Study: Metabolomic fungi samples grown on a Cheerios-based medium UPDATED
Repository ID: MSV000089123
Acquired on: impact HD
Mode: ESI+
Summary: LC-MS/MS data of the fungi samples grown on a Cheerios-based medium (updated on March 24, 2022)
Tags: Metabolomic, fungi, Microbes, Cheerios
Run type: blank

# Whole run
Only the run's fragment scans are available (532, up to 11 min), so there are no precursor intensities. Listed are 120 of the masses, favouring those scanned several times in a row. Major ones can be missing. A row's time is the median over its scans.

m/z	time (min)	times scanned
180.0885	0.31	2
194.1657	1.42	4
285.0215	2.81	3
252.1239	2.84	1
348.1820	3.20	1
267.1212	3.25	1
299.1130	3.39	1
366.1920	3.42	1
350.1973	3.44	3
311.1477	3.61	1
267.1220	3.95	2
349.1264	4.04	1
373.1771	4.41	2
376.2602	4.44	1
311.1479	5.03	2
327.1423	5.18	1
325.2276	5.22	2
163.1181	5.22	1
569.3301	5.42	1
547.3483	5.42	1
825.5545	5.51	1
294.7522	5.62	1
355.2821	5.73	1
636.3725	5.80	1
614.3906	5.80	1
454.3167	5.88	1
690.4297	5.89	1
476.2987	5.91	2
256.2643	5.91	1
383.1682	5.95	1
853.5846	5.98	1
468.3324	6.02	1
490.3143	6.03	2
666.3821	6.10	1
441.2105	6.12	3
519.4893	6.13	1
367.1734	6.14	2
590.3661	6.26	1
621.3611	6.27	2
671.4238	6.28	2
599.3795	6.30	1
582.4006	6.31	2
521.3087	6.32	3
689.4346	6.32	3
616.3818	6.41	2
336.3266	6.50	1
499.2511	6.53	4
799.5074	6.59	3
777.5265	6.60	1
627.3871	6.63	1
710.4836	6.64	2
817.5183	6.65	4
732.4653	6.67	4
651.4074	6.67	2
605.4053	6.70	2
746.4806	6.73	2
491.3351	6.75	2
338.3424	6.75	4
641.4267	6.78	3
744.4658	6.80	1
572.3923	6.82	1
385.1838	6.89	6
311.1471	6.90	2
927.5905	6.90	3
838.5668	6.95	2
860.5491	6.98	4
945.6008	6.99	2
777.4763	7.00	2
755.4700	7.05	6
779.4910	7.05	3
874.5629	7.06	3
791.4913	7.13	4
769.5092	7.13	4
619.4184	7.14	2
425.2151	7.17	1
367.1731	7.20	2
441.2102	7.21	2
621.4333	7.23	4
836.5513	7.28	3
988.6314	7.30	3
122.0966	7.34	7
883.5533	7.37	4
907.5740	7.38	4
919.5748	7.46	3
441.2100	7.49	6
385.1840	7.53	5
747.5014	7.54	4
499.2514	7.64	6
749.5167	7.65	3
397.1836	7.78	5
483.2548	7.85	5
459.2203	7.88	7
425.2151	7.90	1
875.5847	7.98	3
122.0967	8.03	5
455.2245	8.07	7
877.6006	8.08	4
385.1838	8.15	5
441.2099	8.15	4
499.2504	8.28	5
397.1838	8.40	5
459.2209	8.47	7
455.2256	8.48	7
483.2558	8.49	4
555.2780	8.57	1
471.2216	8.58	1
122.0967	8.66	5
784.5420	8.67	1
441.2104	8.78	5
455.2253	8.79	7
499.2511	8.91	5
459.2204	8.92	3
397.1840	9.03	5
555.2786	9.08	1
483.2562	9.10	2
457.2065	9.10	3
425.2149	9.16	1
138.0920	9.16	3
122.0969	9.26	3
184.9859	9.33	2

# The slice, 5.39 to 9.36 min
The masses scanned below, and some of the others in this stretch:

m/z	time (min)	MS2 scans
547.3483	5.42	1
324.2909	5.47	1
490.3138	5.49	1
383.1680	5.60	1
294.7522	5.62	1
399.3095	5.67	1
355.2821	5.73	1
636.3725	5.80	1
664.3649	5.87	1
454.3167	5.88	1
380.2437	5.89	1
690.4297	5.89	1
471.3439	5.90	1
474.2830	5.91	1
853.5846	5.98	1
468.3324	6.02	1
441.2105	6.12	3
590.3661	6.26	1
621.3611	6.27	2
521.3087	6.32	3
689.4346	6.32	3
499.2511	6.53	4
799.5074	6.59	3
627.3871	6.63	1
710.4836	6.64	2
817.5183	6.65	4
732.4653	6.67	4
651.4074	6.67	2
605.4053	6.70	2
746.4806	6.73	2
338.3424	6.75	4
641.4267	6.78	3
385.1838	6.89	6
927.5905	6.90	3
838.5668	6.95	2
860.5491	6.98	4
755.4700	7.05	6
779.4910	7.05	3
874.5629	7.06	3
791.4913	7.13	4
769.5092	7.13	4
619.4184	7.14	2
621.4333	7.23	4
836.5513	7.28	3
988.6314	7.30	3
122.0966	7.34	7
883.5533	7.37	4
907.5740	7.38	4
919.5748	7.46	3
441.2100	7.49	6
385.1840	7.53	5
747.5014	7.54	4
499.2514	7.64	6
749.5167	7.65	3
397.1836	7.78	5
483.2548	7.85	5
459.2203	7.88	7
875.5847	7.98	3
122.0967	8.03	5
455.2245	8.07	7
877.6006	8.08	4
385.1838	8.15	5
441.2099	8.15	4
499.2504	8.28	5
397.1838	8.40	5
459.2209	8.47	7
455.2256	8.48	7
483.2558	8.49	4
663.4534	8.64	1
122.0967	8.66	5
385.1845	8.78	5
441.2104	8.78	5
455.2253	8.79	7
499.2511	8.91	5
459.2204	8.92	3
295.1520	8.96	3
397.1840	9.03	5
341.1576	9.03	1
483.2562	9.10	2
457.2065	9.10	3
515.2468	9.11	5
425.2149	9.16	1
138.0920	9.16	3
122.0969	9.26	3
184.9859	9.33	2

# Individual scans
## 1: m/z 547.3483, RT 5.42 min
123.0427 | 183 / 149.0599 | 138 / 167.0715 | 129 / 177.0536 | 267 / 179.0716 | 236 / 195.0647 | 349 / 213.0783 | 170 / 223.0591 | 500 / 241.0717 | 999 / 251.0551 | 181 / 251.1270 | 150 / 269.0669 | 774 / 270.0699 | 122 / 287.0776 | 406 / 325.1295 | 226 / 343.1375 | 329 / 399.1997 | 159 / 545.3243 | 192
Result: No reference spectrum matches. Formula: undetermined.

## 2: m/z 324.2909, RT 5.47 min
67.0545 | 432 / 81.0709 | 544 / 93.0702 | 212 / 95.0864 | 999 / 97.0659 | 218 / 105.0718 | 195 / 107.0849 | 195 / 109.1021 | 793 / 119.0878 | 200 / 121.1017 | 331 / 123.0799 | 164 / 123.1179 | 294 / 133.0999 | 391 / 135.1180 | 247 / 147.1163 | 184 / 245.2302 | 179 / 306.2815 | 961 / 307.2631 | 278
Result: Likely formula C20H37NO2 ([M+H]+, ion C20H38NO2+). Estimated probability 0.97.
Annotated peaks: 67.0545: C5H7+; 81.0709: C6H9+; 93.0702: C7H9+; 95.0864: C7H11+; 107.0849: C8H11+; 109.1021: C8H13+; 121.1017: C9H13+; 133.0999: C10H13+; 147.1163: C11H15+; 307.2631: C20H35O2+ (NH3 lost)

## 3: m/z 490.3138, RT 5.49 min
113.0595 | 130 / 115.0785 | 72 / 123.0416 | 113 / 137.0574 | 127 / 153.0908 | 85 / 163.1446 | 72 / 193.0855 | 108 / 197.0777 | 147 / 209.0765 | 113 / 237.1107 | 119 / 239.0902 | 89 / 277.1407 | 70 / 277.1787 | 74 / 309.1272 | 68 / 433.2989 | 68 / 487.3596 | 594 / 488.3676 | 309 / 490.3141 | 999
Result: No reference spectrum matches. Formula: undetermined.

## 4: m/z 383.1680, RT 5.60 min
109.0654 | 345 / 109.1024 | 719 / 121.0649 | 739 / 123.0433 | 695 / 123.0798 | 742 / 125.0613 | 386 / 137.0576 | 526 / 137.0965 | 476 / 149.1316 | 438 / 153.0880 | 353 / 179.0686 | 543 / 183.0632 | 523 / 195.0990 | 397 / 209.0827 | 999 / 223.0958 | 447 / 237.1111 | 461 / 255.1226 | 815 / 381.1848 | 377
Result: Tentative composition C17H28NaO8+. A better scan would help confirm this. Estimated probability 0.63.
Annotated peaks: 109.0654: C7H9O+; 121.0649: C8H9O+; 137.0965: C9H13O+; 149.1316: C11H17+; 153.0880: C7H14NaO2+; 183.0632: C7H12NaO4+; 223.0958: C12H15O4+; 255.1226: C13H19O5+ (C4H9NaO3 lost)

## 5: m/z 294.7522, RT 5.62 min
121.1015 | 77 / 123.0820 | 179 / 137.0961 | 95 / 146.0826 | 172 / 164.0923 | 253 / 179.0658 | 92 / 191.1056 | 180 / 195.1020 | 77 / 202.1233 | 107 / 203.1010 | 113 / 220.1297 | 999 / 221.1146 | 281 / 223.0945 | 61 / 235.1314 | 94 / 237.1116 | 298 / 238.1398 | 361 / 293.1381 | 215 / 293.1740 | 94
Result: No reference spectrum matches. Formula: undetermined.

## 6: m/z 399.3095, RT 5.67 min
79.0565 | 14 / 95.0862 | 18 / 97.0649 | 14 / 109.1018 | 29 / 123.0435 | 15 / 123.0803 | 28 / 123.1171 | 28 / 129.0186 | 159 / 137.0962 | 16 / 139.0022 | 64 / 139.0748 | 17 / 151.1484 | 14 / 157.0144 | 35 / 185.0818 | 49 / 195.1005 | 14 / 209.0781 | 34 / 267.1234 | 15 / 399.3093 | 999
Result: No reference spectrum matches. Formula: undetermined. Fragments with one fitting formula: 151.1484 C11H19+, 123.1171 C9H15+, 109.1018 C8H13+, 95.0862 C7H11+.

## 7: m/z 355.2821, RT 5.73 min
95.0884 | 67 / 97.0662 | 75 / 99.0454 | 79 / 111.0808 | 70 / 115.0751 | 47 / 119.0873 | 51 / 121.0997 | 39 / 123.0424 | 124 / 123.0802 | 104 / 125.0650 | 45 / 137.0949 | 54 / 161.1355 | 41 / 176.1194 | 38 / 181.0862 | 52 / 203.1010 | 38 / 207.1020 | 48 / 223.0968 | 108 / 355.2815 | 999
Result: Tentative composition C21H39O4+. A better scan would help confirm this.

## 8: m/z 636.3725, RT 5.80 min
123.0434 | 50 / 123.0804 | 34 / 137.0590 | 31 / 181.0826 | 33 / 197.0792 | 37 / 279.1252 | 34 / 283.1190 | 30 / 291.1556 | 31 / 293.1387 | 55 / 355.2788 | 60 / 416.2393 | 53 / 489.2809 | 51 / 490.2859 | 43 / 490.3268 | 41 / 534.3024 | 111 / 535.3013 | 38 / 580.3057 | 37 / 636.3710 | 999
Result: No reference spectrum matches. Tentative formulas, best first: C32H55NNaO10+ 0.11. Losses from the precursor: C4H8 to 580.3057.

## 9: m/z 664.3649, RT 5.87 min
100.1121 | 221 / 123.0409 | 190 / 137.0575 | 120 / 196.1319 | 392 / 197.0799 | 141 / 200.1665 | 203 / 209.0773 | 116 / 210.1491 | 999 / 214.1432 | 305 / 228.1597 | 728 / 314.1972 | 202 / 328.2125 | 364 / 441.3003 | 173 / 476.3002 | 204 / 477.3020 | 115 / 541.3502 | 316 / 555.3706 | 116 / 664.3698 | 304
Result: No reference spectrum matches. Formula: undetermined. Fragments with one fitting formula: 100.1121 C6H14N+.

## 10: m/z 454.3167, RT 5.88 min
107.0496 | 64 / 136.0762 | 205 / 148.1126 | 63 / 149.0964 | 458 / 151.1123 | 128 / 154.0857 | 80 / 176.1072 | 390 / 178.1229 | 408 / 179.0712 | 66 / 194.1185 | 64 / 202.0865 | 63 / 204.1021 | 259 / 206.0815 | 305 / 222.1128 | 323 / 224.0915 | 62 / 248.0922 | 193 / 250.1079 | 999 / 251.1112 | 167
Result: Tentative composition C25H44NO6+. This ion alone may not settle the call. Estimated probability 0.72.
Annotated peaks: 107.0496: C7H7O+; 136.0762: C8H10NO+; 148.1126: C10H14N+; 149.0964: C10H13O+; 151.1123: C10H15O+; 154.0857: C8H12NO2+; 176.1072: C11H14NO+; 178.1229: C11H16NO+; 179.0712: C10H11O3+; 194.1185: C11H16NO2+; 202.0865: C12H12NO2+; 204.1021: C12H14NO2+; 206.0815: C11H12NO3+; 222.1128: C12H16NO3+; 224.0915: C11H14NO4+; 248.0922: C13H14NO4+

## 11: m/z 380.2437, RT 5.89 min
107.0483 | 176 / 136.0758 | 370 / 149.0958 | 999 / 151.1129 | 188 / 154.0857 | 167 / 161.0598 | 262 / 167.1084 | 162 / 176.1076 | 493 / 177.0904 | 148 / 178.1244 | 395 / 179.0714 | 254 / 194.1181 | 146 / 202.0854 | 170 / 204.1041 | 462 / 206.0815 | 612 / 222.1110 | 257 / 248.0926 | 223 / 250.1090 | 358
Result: Likely formula C21H33NO5 ([M+H]+, ion C21H34NO5+). Estimated probability 0.80.
Annotated peaks: 107.0483: C7H7O+; 136.0758: C8H10NO+; 149.0958: C10H13O+; 154.0857: C8H12NO2+; 161.0598: C10H9O2+; 176.1076: C11H14NO+; 177.0904: C11H13O2+; 179.0714: C13H9N+•; 194.1181: C11H16NO2+ (C10H18O3 lost); 202.0854: C12H12NO2+; 206.0815: C11H12NO3+ (C10H22O2 lost); 222.1110: C12H16NO3+ (C9H18O2 lost)

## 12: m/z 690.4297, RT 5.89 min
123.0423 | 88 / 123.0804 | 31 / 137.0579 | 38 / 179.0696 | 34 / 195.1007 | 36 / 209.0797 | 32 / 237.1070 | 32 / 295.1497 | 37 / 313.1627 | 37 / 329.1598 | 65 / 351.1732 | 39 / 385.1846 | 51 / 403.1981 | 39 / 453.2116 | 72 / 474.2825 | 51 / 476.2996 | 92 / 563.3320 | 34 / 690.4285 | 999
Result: [M+Na]+ of C35H61N3O9; a weak lead is Enniatin A1, CCC(C)C1C(=O)OC(C(C)C)C(=O)N(C)C(C(C)CC)C(=O)OC(C(C)C)C(=O)N(C)C(C(C)C)C(=O)OC(C(C)C)C(=O)N1C or something close to it. This ion alone may not settle the call. Estimated probability 0.57.
Annotated peaks: 179.0696: C10H11O3+; 403.1981: C19H31O9+; 690.4285: precursor

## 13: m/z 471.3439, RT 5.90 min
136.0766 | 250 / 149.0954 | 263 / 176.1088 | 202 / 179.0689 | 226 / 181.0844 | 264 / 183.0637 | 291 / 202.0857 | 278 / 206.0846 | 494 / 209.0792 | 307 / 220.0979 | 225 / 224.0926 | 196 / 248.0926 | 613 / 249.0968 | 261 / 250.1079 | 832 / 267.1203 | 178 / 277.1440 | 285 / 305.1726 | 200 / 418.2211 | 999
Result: Tentative composition C25H47N2O6+. This ion alone may not settle the call. Estimated probability 0.68.
Annotated peaks: 136.0766: C8H10NO+; 149.0954: C10H13O+; 179.0689: C10H11O3+; 183.0637: C9H11O4+; 202.0857: C12H12NO2+; 220.0979: C12H14NO3+; 224.0926: C11H14NO4+; 248.0926: C13H14NO4+; 250.1079: C13H16NO4+

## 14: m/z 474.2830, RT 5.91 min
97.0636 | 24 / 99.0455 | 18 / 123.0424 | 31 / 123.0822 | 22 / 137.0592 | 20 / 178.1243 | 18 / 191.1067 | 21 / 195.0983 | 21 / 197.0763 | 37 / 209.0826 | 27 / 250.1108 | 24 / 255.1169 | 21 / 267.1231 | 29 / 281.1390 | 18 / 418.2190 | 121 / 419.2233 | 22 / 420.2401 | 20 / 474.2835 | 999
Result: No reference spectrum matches. Formula: undetermined. Losses from the precursor: C4H8 to 418.2190.

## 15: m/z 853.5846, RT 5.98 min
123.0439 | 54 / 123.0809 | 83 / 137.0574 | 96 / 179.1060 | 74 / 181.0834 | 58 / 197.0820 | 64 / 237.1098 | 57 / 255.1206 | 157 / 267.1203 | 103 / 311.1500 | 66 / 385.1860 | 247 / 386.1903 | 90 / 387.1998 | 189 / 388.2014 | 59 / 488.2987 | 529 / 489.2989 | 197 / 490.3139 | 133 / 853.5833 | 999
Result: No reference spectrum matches. Formula: undetermined.

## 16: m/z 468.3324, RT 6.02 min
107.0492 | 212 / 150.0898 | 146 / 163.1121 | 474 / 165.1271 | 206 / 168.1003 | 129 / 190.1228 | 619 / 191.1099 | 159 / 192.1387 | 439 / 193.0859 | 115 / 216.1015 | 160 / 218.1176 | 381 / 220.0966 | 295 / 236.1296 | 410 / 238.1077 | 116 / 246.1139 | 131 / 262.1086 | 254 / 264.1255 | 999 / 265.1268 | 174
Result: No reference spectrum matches. Formula: undetermined. Fragments with one fitting formula: 163.1121 C11H15O+.

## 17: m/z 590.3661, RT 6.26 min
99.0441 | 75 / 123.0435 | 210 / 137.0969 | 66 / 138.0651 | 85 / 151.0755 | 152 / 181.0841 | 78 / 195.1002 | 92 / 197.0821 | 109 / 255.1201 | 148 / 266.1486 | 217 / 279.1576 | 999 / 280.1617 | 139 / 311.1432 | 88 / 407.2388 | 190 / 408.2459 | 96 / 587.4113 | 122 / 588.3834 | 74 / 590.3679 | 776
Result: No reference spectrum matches. Tentative formulas, best first: C31H53NNaO8+ 0.12. Fragments with one fitting formula: 137.0969 C9H13O+.

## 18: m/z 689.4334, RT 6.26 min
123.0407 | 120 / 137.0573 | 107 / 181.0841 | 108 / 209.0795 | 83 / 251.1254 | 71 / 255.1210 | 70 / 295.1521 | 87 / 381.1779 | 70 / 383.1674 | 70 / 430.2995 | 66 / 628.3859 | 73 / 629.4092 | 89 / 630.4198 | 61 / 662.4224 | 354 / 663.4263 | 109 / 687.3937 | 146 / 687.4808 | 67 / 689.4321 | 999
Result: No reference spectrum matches. Formula: undetermined. Losses from the precursor: HCN to 662.4224, C2H4O2 to 629.4092.

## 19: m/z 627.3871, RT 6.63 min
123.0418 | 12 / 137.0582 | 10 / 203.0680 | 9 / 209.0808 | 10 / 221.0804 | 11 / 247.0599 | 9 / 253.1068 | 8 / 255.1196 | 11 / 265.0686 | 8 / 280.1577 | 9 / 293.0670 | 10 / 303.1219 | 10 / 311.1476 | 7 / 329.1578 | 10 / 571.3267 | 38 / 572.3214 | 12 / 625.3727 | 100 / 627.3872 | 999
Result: Tentative composition C35H56NaO8+. A better scan would help confirm this.

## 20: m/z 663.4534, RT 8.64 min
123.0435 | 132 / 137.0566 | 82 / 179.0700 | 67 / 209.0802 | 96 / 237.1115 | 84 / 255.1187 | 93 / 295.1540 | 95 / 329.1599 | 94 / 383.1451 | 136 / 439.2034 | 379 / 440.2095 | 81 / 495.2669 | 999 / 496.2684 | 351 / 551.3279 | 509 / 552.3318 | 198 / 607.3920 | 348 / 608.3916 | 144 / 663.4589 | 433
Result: Tentative: Tris(2,4-di-tert-butylphenyl)phosphate (C42H63O4P, [M+H]+), CC(C)(C)c1ccc(OP(=O)(Oc2ccc(C(C)(C)C)cc2C(C)(C)C)Oc2ccc(C(C)(C)C)cc2C(C)(C)C)c(C(C)(C)C)c1, or a close isomer. (Organic acids and derivatives / Organic phosphoric acids and derivatives).
Annotated peaks: 439.2034: C26H32O4P+; 495.2669: C30H40O4P+ (C12H24 lost); 551.3279: C34H48O4P+ (C8H16 lost); 607.3920: C38H56O4P+ (C4H8 lost); 663.4589: precursor

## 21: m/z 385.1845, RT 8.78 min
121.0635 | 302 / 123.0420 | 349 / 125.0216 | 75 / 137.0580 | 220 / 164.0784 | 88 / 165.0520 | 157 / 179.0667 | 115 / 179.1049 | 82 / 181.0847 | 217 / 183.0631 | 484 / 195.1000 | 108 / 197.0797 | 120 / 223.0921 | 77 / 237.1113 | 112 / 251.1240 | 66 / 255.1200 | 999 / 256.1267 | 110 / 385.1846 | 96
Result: Tentative composition C17H30NaO8+. Estimated probability 0.60.
Annotated peaks: 121.0635: C8H9O+; 125.0216: C4H6NaO3+; 165.0520: C7H10NaO3+; 179.0667: C8H12NaO3+; 179.1049: C9H16NaO2+; 183.0631: C7H12NaO4+; 223.0921: C10H16NaO4+ (C7H14O4 lost); 251.1240: C12H20NaO4+ (C5H10O4 lost); 255.1200: C11H20NaO5+ (C6H10O3 lost); 385.1846: precursor

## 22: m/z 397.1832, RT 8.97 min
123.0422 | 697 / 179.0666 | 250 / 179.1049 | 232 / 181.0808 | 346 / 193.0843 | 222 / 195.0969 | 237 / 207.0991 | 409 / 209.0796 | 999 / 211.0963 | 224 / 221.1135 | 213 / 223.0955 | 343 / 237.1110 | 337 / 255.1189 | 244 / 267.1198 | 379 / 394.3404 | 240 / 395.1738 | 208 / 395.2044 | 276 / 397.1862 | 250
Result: Tentative composition C20H29O8+. A better scan would help confirm this. Much of the strong signal is not assigned to this ion.

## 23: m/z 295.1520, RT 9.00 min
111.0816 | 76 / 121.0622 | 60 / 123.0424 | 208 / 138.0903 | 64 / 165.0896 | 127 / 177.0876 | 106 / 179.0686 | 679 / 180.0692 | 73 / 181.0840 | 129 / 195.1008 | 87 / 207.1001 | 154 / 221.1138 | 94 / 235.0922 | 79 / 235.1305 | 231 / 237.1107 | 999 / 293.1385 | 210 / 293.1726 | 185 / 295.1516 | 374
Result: Tentative composition C14H24NaO5+. Estimated probability 0.80.
Annotated peaks: 121.0622: C6H10NaO+ (C8H14O4 lost); 165.0896: C10H13O2+; 177.0876: C9H14NaO2+ (C5H10O3 lost); 179.0686: C8H12NaO3+ (C6H12O2 lost); 221.1138: C11H18NaO3+ (C3H6O2 lost); 235.0922: C11H16NaO4+ (C3H8O lost); 235.1305: C12H20NaO3+ (C2H4O2 lost); 295.1516: precursor
Possible structures for C14H24O5 [M+Na]+ (probability): 1,2-bis[(4S)-2,2-dimethyl-1,3-dioxolan-4-yl]but-3-en-2-ol, C=CC(O)(CC1COC(C)(C)O1)C1COC(C)(C)O1 0.16; not listed 0.84

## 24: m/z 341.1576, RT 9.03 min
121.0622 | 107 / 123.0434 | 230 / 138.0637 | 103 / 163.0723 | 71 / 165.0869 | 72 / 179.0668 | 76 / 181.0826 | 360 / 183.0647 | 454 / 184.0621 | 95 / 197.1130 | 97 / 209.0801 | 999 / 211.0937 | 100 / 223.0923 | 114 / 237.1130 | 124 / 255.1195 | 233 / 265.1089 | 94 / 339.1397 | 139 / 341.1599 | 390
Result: Tentative composition C15H26NaO7+. The call may need more than this one scan. Estimated probability 0.67.
Annotated peaks: 121.0622: C6H10NaO+; 163.0723: C8H12NaO2+ (C7H14O5 lost); 179.0668: C8H12NaO3+ (C7H14O4 lost); 183.0647: C9H11O4+; 197.1130: C9H18NaO3+ (C6H8O4 lost); 211.0937: C9H16NaO4+ (C6H10O3 lost); 223.0923: C10H16NaO4+ (C5H10O3 lost); 255.1195: C11H20NaO5+ (C4H6O2 lost); 341.1599: precursor

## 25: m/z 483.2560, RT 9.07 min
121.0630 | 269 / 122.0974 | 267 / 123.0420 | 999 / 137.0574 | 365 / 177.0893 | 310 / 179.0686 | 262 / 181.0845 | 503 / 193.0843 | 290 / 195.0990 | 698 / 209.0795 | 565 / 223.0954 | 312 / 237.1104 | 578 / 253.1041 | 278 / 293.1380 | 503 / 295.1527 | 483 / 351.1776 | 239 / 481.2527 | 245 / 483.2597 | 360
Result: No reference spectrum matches. Formula: undetermined. Fragments with one fitting formula: 122.0974 C8H12N+.

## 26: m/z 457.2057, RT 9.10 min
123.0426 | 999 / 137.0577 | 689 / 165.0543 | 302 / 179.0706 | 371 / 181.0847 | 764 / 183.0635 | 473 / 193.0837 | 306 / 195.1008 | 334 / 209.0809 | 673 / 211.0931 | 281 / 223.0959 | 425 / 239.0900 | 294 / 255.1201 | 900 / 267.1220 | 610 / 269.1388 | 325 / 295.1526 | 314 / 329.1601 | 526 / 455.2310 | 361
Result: Likely formula C20H34O10 ([M+Na]+, ion C20H34NaO10+). A better scan would help confirm this. Estimated probability 0.79.
Annotated peaks: 165.0543: C9H9O3+; 179.0706: C10H11O3+; 193.0837: C9H14NaO3+; 211.0931: C9H16NaO4+; 223.0959: C12H15O4+; 255.1201: C11H20NaO5+; 267.1220: C14H19O5+; 269.1388: C14H21O5+ (C6H13NaO5 lost); 329.1601: C16H25O7+ (C4H9NaO3 lost)

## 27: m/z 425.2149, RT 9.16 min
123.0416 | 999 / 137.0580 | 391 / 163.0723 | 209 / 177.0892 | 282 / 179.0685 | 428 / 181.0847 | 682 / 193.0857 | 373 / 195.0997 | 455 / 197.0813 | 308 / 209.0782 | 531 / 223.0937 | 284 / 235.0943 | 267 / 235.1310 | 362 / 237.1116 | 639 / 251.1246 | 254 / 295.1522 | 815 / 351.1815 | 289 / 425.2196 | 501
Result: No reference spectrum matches. Tentative formulas, best first: C20H34NaO8+ 0.16.

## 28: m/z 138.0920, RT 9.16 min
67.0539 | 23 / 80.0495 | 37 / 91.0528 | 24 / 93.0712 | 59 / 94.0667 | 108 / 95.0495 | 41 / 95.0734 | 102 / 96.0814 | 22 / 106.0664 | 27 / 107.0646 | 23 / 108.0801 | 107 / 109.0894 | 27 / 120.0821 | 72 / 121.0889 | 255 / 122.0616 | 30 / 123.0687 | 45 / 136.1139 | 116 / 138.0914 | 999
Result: Likely formula C8H11NO ([M+H]+, ion C8H12NO+). Estimated probability 0.89.
Annotated peaks: 67.0539: C5H7+ (C3H5NO lost); 80.0495: C5H6N+ (C3H6O lost); 91.0528: C7H7+ (CH5NO lost); 95.0495: C6H7O+ (C2H5N lost); 96.0814: C6H10N+ (C2H2O lost); 108.0801: C7H10N+ (CH2O lost); 121.0889: C8H11N+•; 138.0914: precursor

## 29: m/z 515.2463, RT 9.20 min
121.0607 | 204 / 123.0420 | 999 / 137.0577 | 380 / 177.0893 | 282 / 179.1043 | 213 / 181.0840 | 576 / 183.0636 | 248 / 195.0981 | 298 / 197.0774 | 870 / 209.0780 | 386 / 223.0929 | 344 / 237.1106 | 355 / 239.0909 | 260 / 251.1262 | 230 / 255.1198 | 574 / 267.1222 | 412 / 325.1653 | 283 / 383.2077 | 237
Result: Tentative composition C23H40NaO11+. A better scan would help confirm this. Estimated probability 0.70.
Annotated peaks: 179.1043: C9H16NaO2+; 223.0929: C10H16NaO4+; 239.0909: C12H15O5+; 255.1198: C11H20NaO5+; 267.1222: C14H19O5+; 325.1653: C17H25O6+; 383.2077: C20H31O7+

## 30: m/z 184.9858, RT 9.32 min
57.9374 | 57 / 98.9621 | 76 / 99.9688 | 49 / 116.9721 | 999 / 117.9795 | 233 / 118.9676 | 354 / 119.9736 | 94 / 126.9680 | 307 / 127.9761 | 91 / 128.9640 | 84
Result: Reads as inorganic or metal-containing ion. Estimated probability 0.80.

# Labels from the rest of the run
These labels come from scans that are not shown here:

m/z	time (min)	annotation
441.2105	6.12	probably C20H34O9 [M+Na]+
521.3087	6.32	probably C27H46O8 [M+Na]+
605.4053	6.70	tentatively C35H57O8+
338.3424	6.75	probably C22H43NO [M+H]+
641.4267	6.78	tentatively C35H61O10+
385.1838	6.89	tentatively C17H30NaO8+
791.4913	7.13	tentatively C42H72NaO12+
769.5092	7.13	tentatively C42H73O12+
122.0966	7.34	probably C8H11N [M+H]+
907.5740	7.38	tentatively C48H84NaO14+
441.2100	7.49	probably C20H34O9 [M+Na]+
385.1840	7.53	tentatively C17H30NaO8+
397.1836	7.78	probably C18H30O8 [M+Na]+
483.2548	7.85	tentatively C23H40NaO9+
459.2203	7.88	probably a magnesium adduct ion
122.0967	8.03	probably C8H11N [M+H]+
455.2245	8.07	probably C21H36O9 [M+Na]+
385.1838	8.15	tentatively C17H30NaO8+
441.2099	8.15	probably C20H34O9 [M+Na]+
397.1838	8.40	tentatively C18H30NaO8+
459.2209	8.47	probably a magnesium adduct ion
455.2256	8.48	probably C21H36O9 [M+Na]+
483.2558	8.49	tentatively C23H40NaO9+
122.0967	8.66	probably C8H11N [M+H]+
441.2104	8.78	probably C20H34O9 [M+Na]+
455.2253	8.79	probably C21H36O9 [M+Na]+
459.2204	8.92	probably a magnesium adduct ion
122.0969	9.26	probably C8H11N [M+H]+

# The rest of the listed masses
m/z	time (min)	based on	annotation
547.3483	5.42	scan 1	unknown
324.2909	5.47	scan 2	probably C20H37NO2 [M+H]+
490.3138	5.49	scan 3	unknown
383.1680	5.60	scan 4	tentatively C17H28NaO8+
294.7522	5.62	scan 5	unknown
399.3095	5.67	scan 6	unknown
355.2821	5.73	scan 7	tentatively C21H39O4+
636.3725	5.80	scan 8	unknown
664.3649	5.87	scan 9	unknown
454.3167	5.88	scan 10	tentatively C25H44NO6+
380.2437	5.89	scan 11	probably C21H33NO5 [M+H]+
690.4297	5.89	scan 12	tentatively Enniatin A1 or an isomer, C35H61N3O9 [M+Na]+
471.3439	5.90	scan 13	tentatively C25H47N2O6+
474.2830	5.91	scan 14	unknown
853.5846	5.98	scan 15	unknown
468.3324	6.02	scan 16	unknown
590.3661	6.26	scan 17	unknown
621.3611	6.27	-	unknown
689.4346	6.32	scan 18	unknown
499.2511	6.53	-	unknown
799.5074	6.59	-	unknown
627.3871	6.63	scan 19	tentatively C35H56NaO8+
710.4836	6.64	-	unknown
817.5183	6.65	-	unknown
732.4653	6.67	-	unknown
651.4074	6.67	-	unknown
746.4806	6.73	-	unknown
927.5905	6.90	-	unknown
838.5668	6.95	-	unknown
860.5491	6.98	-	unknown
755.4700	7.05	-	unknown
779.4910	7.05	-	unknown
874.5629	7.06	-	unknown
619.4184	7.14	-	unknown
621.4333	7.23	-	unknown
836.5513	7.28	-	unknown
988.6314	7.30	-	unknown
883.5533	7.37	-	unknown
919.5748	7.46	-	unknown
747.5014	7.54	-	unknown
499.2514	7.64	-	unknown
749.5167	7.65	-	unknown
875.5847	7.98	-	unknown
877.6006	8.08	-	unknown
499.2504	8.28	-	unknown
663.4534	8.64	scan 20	tentatively Tris(2,4-di-tert-butylphenyl)phosphate or an isomer, C42H63O4P [M+H]+, usually a lab contaminant
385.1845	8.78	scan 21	tentatively C17H30NaO8+
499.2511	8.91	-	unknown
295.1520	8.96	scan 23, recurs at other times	tentatively C14H24NaO5+ (perhaps background, or a peak's tail)
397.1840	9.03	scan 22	tentatively C20H29O8+ (the spectrum may be mixed)
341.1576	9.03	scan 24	tentatively C15H26NaO7+
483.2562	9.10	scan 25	unknown
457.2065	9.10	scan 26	probably C20H34O10 [M+Na]+
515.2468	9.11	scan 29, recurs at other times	tentatively C23H40NaO11+ (perhaps background, or a peak's tail)
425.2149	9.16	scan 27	unknown
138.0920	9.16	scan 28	probably C8H11NO [M+H]+
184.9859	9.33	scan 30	probably an inorganic or metal-containing ion